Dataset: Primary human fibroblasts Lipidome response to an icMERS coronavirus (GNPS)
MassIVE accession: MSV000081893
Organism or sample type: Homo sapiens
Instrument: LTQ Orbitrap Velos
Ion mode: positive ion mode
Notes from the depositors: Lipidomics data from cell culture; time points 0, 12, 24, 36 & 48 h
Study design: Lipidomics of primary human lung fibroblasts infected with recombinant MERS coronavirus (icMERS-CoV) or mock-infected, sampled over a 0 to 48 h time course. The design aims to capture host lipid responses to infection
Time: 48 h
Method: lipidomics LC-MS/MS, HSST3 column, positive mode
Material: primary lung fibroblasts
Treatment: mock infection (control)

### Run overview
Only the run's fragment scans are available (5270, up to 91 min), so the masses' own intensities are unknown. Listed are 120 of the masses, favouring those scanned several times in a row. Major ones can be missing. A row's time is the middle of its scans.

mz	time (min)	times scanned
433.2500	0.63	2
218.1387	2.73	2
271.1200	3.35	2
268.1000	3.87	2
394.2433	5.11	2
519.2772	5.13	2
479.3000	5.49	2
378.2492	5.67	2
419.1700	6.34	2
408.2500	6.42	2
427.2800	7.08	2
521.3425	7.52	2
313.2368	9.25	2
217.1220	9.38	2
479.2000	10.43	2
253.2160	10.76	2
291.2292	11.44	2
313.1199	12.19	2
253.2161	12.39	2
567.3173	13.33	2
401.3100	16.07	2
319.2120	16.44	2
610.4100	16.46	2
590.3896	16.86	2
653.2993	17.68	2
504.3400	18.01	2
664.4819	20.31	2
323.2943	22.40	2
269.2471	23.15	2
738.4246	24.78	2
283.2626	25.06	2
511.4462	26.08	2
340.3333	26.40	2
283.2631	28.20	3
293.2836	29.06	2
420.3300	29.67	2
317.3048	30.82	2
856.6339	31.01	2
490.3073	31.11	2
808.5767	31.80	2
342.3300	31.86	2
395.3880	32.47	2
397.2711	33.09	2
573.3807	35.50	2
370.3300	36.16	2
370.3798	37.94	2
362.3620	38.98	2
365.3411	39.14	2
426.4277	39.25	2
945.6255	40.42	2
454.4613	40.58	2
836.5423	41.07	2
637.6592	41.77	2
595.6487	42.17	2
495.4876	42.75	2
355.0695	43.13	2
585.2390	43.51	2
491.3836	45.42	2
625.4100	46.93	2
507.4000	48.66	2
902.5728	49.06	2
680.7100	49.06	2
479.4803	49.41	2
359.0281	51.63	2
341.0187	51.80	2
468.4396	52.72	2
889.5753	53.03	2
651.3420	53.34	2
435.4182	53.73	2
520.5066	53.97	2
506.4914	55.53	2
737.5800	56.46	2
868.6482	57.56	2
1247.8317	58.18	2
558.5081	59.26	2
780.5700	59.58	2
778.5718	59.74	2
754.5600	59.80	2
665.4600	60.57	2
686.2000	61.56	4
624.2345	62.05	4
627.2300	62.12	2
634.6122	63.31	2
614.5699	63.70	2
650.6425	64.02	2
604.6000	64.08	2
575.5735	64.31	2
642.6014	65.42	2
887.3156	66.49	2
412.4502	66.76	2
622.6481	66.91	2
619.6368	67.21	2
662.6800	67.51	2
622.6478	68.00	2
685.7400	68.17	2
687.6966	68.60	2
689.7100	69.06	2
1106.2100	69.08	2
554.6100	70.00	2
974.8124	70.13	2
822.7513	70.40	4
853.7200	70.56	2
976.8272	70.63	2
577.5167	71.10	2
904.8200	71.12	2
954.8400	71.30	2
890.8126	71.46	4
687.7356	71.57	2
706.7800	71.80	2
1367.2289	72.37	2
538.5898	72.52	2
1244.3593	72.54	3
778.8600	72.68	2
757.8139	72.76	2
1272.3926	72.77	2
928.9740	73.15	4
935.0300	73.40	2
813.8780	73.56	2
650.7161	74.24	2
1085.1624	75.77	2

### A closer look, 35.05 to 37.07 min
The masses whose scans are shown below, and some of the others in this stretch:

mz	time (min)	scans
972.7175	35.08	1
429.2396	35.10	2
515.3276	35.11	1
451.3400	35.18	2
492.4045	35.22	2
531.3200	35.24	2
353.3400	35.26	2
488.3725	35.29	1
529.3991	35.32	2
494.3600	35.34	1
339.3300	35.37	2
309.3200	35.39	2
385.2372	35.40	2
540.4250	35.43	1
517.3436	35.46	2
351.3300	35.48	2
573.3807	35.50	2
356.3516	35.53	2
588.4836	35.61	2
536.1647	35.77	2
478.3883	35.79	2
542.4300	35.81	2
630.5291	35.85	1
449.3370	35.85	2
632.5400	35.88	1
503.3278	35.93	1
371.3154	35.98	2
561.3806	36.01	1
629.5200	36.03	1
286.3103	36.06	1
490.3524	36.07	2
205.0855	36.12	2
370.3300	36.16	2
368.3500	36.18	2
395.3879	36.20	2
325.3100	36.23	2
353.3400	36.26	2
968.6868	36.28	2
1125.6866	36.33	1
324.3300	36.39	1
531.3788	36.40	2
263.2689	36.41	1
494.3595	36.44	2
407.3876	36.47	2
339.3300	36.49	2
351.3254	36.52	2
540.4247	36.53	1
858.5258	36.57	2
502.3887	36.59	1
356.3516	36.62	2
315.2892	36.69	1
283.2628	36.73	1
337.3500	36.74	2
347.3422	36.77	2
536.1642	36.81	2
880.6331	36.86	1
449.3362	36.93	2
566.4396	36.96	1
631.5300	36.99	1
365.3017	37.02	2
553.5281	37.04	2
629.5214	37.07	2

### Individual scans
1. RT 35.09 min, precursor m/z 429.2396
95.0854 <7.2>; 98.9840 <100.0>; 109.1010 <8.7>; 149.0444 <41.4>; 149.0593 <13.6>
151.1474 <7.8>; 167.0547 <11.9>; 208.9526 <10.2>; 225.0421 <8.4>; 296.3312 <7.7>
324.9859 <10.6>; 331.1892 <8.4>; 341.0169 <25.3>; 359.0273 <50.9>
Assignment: Likely siloxane background ion. Confidence 0.95.

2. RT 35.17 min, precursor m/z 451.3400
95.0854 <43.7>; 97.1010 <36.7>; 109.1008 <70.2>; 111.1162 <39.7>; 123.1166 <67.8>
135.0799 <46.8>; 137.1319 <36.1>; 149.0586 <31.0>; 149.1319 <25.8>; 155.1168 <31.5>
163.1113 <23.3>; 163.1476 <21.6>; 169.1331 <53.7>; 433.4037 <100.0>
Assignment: Fragments with one fitting formula: 163.1476 C12H19+, 149.1319 C11H17+, 137.1319 C10H17+, 123.1166 C9H15+, 111.1162 C8H15+, 109.1008 C8H13+, 97.1010 C7H13+, 95.0854 C7H11+.

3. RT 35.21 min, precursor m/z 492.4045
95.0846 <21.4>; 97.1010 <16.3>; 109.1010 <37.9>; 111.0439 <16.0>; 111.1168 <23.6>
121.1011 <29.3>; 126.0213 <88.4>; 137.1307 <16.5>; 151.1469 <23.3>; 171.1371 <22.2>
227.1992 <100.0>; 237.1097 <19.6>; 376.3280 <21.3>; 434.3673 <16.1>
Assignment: Best ion formula, uncertain: C30H54NO4+. This scan alone may not settle the call. Confidence 0.69.
Fragment ions: 95.0846 C7H11+; 97.1010 C7H13+; 109.1010 C8H13+; 111.0439 C6H7O2+; 111.1168 C8H15+; 121.1011 C9H13+; 151.1469 C11H19+; 171.1371 C10H19O2+; 227.1992 C14H27O2+; 237.1097 C13H17O4+

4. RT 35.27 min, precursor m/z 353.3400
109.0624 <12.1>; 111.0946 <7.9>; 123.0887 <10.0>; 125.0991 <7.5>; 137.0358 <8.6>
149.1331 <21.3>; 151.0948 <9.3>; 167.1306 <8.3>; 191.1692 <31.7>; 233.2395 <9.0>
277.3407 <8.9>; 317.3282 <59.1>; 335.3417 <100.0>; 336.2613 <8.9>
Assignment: Ion formula C23H45O2+; adduct and structure open. This scan alone may not settle the call. Much of the strong signal is not assigned to this ion.

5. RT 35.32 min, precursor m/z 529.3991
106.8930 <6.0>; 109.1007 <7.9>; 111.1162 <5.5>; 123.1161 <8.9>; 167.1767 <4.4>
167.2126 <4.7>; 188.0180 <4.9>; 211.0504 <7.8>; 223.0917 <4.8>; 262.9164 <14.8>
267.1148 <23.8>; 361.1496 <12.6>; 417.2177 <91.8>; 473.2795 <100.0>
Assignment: Ion formula C32H53N2O4+; adduct and structure open. Another ion of the same compound would help confirm this. Much of the strong signal is not assigned to this ion.

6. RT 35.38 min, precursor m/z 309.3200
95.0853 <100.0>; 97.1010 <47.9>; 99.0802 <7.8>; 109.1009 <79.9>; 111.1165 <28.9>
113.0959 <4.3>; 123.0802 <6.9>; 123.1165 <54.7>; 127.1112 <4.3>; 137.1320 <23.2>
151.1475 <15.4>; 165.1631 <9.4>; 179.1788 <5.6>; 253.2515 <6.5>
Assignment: Fragments with one fitting formula: 109.1009 C8H13+, 97.1010 C7H13+, 95.0853 C7H11+.

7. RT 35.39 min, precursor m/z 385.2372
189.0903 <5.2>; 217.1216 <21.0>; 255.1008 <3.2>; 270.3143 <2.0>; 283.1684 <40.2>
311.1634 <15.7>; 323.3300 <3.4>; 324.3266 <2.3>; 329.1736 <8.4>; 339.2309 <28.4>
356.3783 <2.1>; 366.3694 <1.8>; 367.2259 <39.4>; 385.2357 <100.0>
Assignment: Ion formula C24H33O4+; adduct and structure open. Confidence 1.00.
Fragment ions: 189.0903 C12H13O2+; 217.1216 C14H17O2+; 255.1008 C16H15O3+; 283.1684 C19H23O2+; 311.1634 C20H23O3+; 329.1736 C20H25O4+; 339.2309 C23H31O2+; 367.2259 C24H31O3+; 385.2357 precursor

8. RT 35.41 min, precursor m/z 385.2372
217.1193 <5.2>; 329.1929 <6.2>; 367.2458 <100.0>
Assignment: Ion formula C24H33O4+; adduct and structure open. This scan alone may not settle the call. Much of the strong signal is not assigned to this ion.

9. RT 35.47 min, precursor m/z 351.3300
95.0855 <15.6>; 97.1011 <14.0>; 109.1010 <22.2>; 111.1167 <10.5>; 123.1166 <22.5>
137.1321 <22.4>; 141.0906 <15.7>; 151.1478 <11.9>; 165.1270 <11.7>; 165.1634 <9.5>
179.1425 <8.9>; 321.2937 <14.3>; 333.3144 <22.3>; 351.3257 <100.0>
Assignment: Fragments with one fitting formula: 151.1478 C11H19+, 137.1321 C10H17+, 123.1166 C9H15+, 111.1167 C8H15+, 109.1010 C8H13+, 97.1011 C7H13+, 95.0855 C7H11+.

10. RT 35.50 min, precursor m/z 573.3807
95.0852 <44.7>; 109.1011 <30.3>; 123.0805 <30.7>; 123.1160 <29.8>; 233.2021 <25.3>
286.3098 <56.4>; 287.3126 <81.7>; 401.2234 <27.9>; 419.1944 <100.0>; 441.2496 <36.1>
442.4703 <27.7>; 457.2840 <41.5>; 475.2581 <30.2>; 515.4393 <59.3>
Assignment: Fragments with one fitting formula: 109.1011 C8H13+, 95.0852 C7H11+.

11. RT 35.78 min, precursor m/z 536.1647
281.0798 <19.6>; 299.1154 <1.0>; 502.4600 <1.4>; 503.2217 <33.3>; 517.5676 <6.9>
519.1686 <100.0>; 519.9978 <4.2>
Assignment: Likely siloxane background ion. This scan alone may not settle the call. Confidence 0.93.

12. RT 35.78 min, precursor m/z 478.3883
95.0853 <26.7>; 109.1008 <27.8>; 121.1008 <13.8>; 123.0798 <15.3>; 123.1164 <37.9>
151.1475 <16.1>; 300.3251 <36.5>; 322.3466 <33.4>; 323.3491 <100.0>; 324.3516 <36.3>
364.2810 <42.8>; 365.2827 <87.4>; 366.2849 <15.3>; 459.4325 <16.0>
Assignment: Best ion formula, uncertain: C29H52NO4+. Confidence 0.63.
Fragment ions: 95.0853 C7H11+; 109.1008 C8H13+; 121.1008 C9H13+; 123.0798 C8H11O+; 123.1164 C9H15+; 151.1475 C11H19+; 300.3251 C19H42NO+; 322.3466 C22H44N+; 364.2810 C22H38NO3+; 365.2827 C26H37O+

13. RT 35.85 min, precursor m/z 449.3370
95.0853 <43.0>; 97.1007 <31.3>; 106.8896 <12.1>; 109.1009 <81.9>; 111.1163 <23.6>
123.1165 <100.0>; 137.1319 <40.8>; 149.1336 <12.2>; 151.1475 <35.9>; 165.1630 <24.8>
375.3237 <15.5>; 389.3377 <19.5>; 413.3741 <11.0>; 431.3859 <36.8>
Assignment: Formula candidates: C26H45N2O4+, score 0.34; C31H45O2+, score 0.10. Fragments with one fitting formula: 151.1475 C11H19+, 137.1319 C10H17+, 123.1165 C9H15+, 111.1163 C8H15+, 109.1009 C8H13+, 97.1007 C7H13+, 95.0853 C7H11+.

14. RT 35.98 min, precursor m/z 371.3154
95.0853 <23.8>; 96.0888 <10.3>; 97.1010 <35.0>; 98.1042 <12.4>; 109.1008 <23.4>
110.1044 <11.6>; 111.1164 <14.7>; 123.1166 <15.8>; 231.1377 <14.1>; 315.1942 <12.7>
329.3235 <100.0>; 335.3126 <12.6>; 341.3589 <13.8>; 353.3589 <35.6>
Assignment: Ion formula C22H43O4+; adduct and structure open. This scan alone may not settle the call.

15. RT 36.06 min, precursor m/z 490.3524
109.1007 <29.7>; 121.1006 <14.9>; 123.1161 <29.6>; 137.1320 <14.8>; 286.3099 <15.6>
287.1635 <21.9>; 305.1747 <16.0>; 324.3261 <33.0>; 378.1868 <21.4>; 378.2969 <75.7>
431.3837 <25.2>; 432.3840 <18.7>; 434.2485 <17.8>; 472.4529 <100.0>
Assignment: Fragments with one fitting formula: 137.1320 C10H17+, 121.1006 C9H13+, 109.1007 C8H13+.

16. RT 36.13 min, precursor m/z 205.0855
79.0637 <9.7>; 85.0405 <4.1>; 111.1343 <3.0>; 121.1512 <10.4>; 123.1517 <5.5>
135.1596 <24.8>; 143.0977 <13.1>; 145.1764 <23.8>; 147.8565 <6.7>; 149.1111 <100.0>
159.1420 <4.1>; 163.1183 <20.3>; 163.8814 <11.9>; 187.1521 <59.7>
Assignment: Ion formula C12H13O3+; adduct and structure open. This scan alone may not settle the call. Much of the strong signal is not assigned to this ion.

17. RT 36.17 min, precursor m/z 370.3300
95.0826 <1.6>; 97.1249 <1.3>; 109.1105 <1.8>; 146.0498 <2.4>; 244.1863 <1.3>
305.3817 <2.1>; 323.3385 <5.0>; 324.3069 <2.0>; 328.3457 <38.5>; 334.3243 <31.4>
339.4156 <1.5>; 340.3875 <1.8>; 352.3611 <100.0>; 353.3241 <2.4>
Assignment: Best ion formula, uncertain: C22H44NO3+. This scan alone may not settle the call. Much of the strong signal is not assigned to this ion.

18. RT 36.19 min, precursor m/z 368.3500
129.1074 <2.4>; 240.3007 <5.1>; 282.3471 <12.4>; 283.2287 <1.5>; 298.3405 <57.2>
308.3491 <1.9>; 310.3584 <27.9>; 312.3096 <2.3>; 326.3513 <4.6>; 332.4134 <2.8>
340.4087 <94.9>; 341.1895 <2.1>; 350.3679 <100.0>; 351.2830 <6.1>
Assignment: Ion formula C23H46NO2+; adduct and structure open. This scan alone may not settle the call. Much of the strong signal is not assigned to this ion.

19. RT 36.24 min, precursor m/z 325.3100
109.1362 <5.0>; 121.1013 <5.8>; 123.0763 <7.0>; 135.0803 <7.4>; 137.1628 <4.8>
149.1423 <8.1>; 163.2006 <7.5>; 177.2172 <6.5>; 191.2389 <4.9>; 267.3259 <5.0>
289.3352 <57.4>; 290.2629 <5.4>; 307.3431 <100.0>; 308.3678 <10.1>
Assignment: Ion formula C21H41O2+; adduct and structure open. This scan alone may not settle the call.

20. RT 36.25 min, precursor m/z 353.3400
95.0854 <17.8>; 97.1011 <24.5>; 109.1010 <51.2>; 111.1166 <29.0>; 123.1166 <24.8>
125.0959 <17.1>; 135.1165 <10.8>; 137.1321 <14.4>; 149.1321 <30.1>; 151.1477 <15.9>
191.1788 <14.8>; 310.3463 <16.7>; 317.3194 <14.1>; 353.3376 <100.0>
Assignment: C23H45O2+; most likely C23H44O2 as [M+H]+. No structure assigned. Confidence 0.89.
Fragment ions: 95.0854 C7H11+; 97.1011 C7H13+; 109.1010 C8H13+; 111.1166 C8H15+; 123.1166 C9H15+; 125.0959 C8H13O+; 135.1165 C10H15+; 137.1321 C10H17+; 149.1321 C11H17+; 151.1477 C11H19+; 191.1788 C14H23+; 317.3194 C23H41+; 353.3376 precursor

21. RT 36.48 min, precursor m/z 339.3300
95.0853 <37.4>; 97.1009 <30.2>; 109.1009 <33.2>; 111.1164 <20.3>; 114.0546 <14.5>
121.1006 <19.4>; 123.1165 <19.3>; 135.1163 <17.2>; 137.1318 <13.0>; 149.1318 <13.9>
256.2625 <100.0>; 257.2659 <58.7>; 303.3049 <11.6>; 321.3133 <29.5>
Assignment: Fragments with one fitting formula: 137.1318 C10H17+, 135.1163 C10H15+, 123.1165 C9H15+, 121.1006 C9H13+, 114.0546 C5H8NO2+, 111.1164 C8H15+, 109.1009 C8H13+, 97.1009 C7H13+, 95.0853 C7H11+.

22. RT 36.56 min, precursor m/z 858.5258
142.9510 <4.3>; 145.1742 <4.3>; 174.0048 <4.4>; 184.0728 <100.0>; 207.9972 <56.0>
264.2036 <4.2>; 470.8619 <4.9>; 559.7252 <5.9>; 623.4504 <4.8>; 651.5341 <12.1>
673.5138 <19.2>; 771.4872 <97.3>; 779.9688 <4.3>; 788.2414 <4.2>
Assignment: Best ion formula, uncertain: C46H78NNaO10P+. Confidence 0.80. Likely class: Glycerophospholipids.
Fragment ions: 142.9510 C2HNaO4P+; 207.9972 C3H8NNaO6P+

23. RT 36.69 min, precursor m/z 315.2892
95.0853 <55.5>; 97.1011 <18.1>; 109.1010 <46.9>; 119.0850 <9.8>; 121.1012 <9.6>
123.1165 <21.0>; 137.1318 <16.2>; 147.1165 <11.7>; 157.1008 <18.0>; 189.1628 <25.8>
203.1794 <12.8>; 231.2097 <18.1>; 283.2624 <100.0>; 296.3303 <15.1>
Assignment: C19H39O3+; most likely C19H38O3 as [M+H]+. No structure assigned. Confidence 0.92.
Candidates for C19H38O3 [M+H]+, with the chance of each: 2-methoxyethyl hexadecanoate, CCCCCCCCCCCCCCCC(=O)OCCOC 0.18; other 0.82
Fragment ions: 95.0853 C7H11+; 97.1011 C7H13+; 109.1010 C8H13+; 119.0850 C9H11+; 121.1012 C9H13+; 123.1165 C9H15+; 137.1318 C10H17+; 147.1165 C11H15+; 231.2097 C17H27+; 283.2624 C18H35O2+

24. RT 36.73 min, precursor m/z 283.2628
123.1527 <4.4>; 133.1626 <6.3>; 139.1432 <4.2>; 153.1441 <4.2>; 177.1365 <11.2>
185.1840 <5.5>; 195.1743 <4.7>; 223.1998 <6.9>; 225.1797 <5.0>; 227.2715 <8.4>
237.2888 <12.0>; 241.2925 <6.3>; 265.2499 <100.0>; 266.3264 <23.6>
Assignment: Ion formula C18H35O2+; adduct and structure open. May be an in-source fragment. Confidence 0.98.
Fragment ions: 195.1743 C13H23O+; 227.2715 C16H35+; 265.2499 C18H33O+

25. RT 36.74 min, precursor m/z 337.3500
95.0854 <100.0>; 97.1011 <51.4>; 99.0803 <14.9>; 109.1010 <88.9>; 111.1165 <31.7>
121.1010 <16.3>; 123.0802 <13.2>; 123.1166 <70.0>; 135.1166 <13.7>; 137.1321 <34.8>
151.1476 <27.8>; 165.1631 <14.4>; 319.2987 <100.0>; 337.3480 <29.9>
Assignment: Fragments with one fitting formula: 137.1321 C10H17+, 135.1166 C10H15+, 123.1166 C9H15+, 121.1010 C9H13+, 111.1165 C8H15+, 109.1010 C8H13+, 97.1011 C7H13+, 95.0854 C7H11+.

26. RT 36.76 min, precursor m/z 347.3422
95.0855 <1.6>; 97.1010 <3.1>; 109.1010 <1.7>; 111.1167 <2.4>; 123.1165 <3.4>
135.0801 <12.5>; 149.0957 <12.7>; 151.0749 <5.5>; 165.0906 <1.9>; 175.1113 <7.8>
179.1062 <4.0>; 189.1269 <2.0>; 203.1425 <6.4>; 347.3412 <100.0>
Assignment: Fragments with one fitting formula: 123.1165 C9H15+, 111.1167 C8H15+, 109.1010 C8H13+, 97.1010 C7H13+, 95.0855 C7H11+.

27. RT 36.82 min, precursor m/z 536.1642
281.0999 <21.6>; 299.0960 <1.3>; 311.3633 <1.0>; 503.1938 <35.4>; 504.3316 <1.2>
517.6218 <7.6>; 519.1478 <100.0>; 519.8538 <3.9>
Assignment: Likely siloxane background ion. This scan alone may not settle the call. Confidence 0.93.

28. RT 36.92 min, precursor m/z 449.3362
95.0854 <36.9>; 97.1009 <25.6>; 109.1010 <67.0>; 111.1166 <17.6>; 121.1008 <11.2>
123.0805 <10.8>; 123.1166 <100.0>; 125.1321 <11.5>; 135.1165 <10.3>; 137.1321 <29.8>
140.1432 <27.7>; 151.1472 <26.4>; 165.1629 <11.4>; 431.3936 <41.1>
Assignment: Fragments with one fitting formula: 140.1432 C9H18N+, 137.1321 C10H17+, 135.1165 C10H15+, 125.1321 C9H17+, 123.1166 C9H15+, 121.1008 C9H13+, 111.1166 C8H15+, 109.1010 C8H13+, 97.1009 C7H13+, 95.0854 C7H11+.

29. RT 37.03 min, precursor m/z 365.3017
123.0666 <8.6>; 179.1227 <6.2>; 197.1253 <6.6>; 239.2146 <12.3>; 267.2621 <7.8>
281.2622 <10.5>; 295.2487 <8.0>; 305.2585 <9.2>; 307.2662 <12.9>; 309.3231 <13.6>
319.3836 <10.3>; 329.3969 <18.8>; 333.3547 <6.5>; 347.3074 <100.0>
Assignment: Best ion formula, uncertain: C23H41O3+. This scan alone may not settle the call.

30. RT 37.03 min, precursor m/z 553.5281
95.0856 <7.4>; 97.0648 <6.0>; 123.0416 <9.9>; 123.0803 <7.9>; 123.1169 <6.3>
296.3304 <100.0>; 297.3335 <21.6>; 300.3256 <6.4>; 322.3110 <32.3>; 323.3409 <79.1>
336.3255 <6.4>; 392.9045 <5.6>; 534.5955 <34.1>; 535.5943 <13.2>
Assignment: Fragments with one fitting formula: 123.1169 C9H15+, 95.0856 C7H11+.

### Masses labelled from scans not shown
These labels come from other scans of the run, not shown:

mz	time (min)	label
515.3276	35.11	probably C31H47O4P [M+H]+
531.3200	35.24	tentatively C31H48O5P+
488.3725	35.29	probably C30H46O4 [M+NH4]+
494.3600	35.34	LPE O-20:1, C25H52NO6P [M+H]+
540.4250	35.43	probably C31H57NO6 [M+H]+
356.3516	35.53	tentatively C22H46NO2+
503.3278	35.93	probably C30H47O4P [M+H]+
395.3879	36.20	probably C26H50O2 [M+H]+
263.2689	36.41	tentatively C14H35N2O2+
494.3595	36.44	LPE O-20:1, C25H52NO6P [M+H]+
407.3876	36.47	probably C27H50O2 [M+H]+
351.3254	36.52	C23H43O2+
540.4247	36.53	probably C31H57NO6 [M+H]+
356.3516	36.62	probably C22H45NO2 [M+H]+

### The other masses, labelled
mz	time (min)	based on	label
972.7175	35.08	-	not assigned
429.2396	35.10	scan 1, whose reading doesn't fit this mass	not assigned
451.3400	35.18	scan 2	not assigned
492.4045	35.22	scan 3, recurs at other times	tentatively C30H54NO4+ (perhaps background, or a peak's tail)
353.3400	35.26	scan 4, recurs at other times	probably C23H45O2+ (the spectrum may be mixed) (perhaps background, or a peak's tail)
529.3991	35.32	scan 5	probably C32H53N2O4+ (the spectrum may be mixed)
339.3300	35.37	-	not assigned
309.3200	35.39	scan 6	not assigned
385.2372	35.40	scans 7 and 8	C24H33O4+
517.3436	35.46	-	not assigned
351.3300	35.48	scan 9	not assigned
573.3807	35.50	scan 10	not assigned
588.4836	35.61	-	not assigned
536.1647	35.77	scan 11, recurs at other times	probably a siloxane background ion (perhaps background, or a peak's tail)
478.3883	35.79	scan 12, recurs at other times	tentatively C29H52NO4+ (perhaps background, or a peak's tail)
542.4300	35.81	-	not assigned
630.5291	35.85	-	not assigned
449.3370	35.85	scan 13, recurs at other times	not assigned (perhaps background, or a peak's tail)
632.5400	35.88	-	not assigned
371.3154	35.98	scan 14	probably C22H43O4+
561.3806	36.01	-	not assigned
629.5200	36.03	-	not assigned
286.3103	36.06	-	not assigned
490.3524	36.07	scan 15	not assigned
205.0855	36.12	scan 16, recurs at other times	probably C12H13O3+ (the spectrum may be mixed) (perhaps background, or a peak's tail)
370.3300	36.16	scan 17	tentatively C22H44NO3+ (the spectrum may be mixed)
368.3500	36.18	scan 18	probably C23H46NO2+ (the spectrum may be mixed)
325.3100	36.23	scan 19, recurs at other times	probably C21H41O2+ (perhaps background, or a peak's tail)
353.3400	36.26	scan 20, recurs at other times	probably C23H44O2 [M+H]+ (perhaps background, or a peak's tail)
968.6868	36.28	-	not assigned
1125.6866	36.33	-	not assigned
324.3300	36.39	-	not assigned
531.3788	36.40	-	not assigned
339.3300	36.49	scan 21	not assigned
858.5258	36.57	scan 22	tentatively C46H78NNaO10P+
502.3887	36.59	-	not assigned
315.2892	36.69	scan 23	probably C19H38O3 [M+H]+
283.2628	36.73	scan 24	C18H35O2+
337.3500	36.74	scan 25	not assigned
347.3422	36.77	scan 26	not assigned
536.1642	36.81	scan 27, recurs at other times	probably a siloxane background ion (perhaps background, or a peak's tail)
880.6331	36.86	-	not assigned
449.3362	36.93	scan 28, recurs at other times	not assigned (perhaps background, or a peak's tail)
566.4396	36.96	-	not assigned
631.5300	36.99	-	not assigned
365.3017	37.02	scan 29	tentatively C23H41O3+
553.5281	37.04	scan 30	not assigned
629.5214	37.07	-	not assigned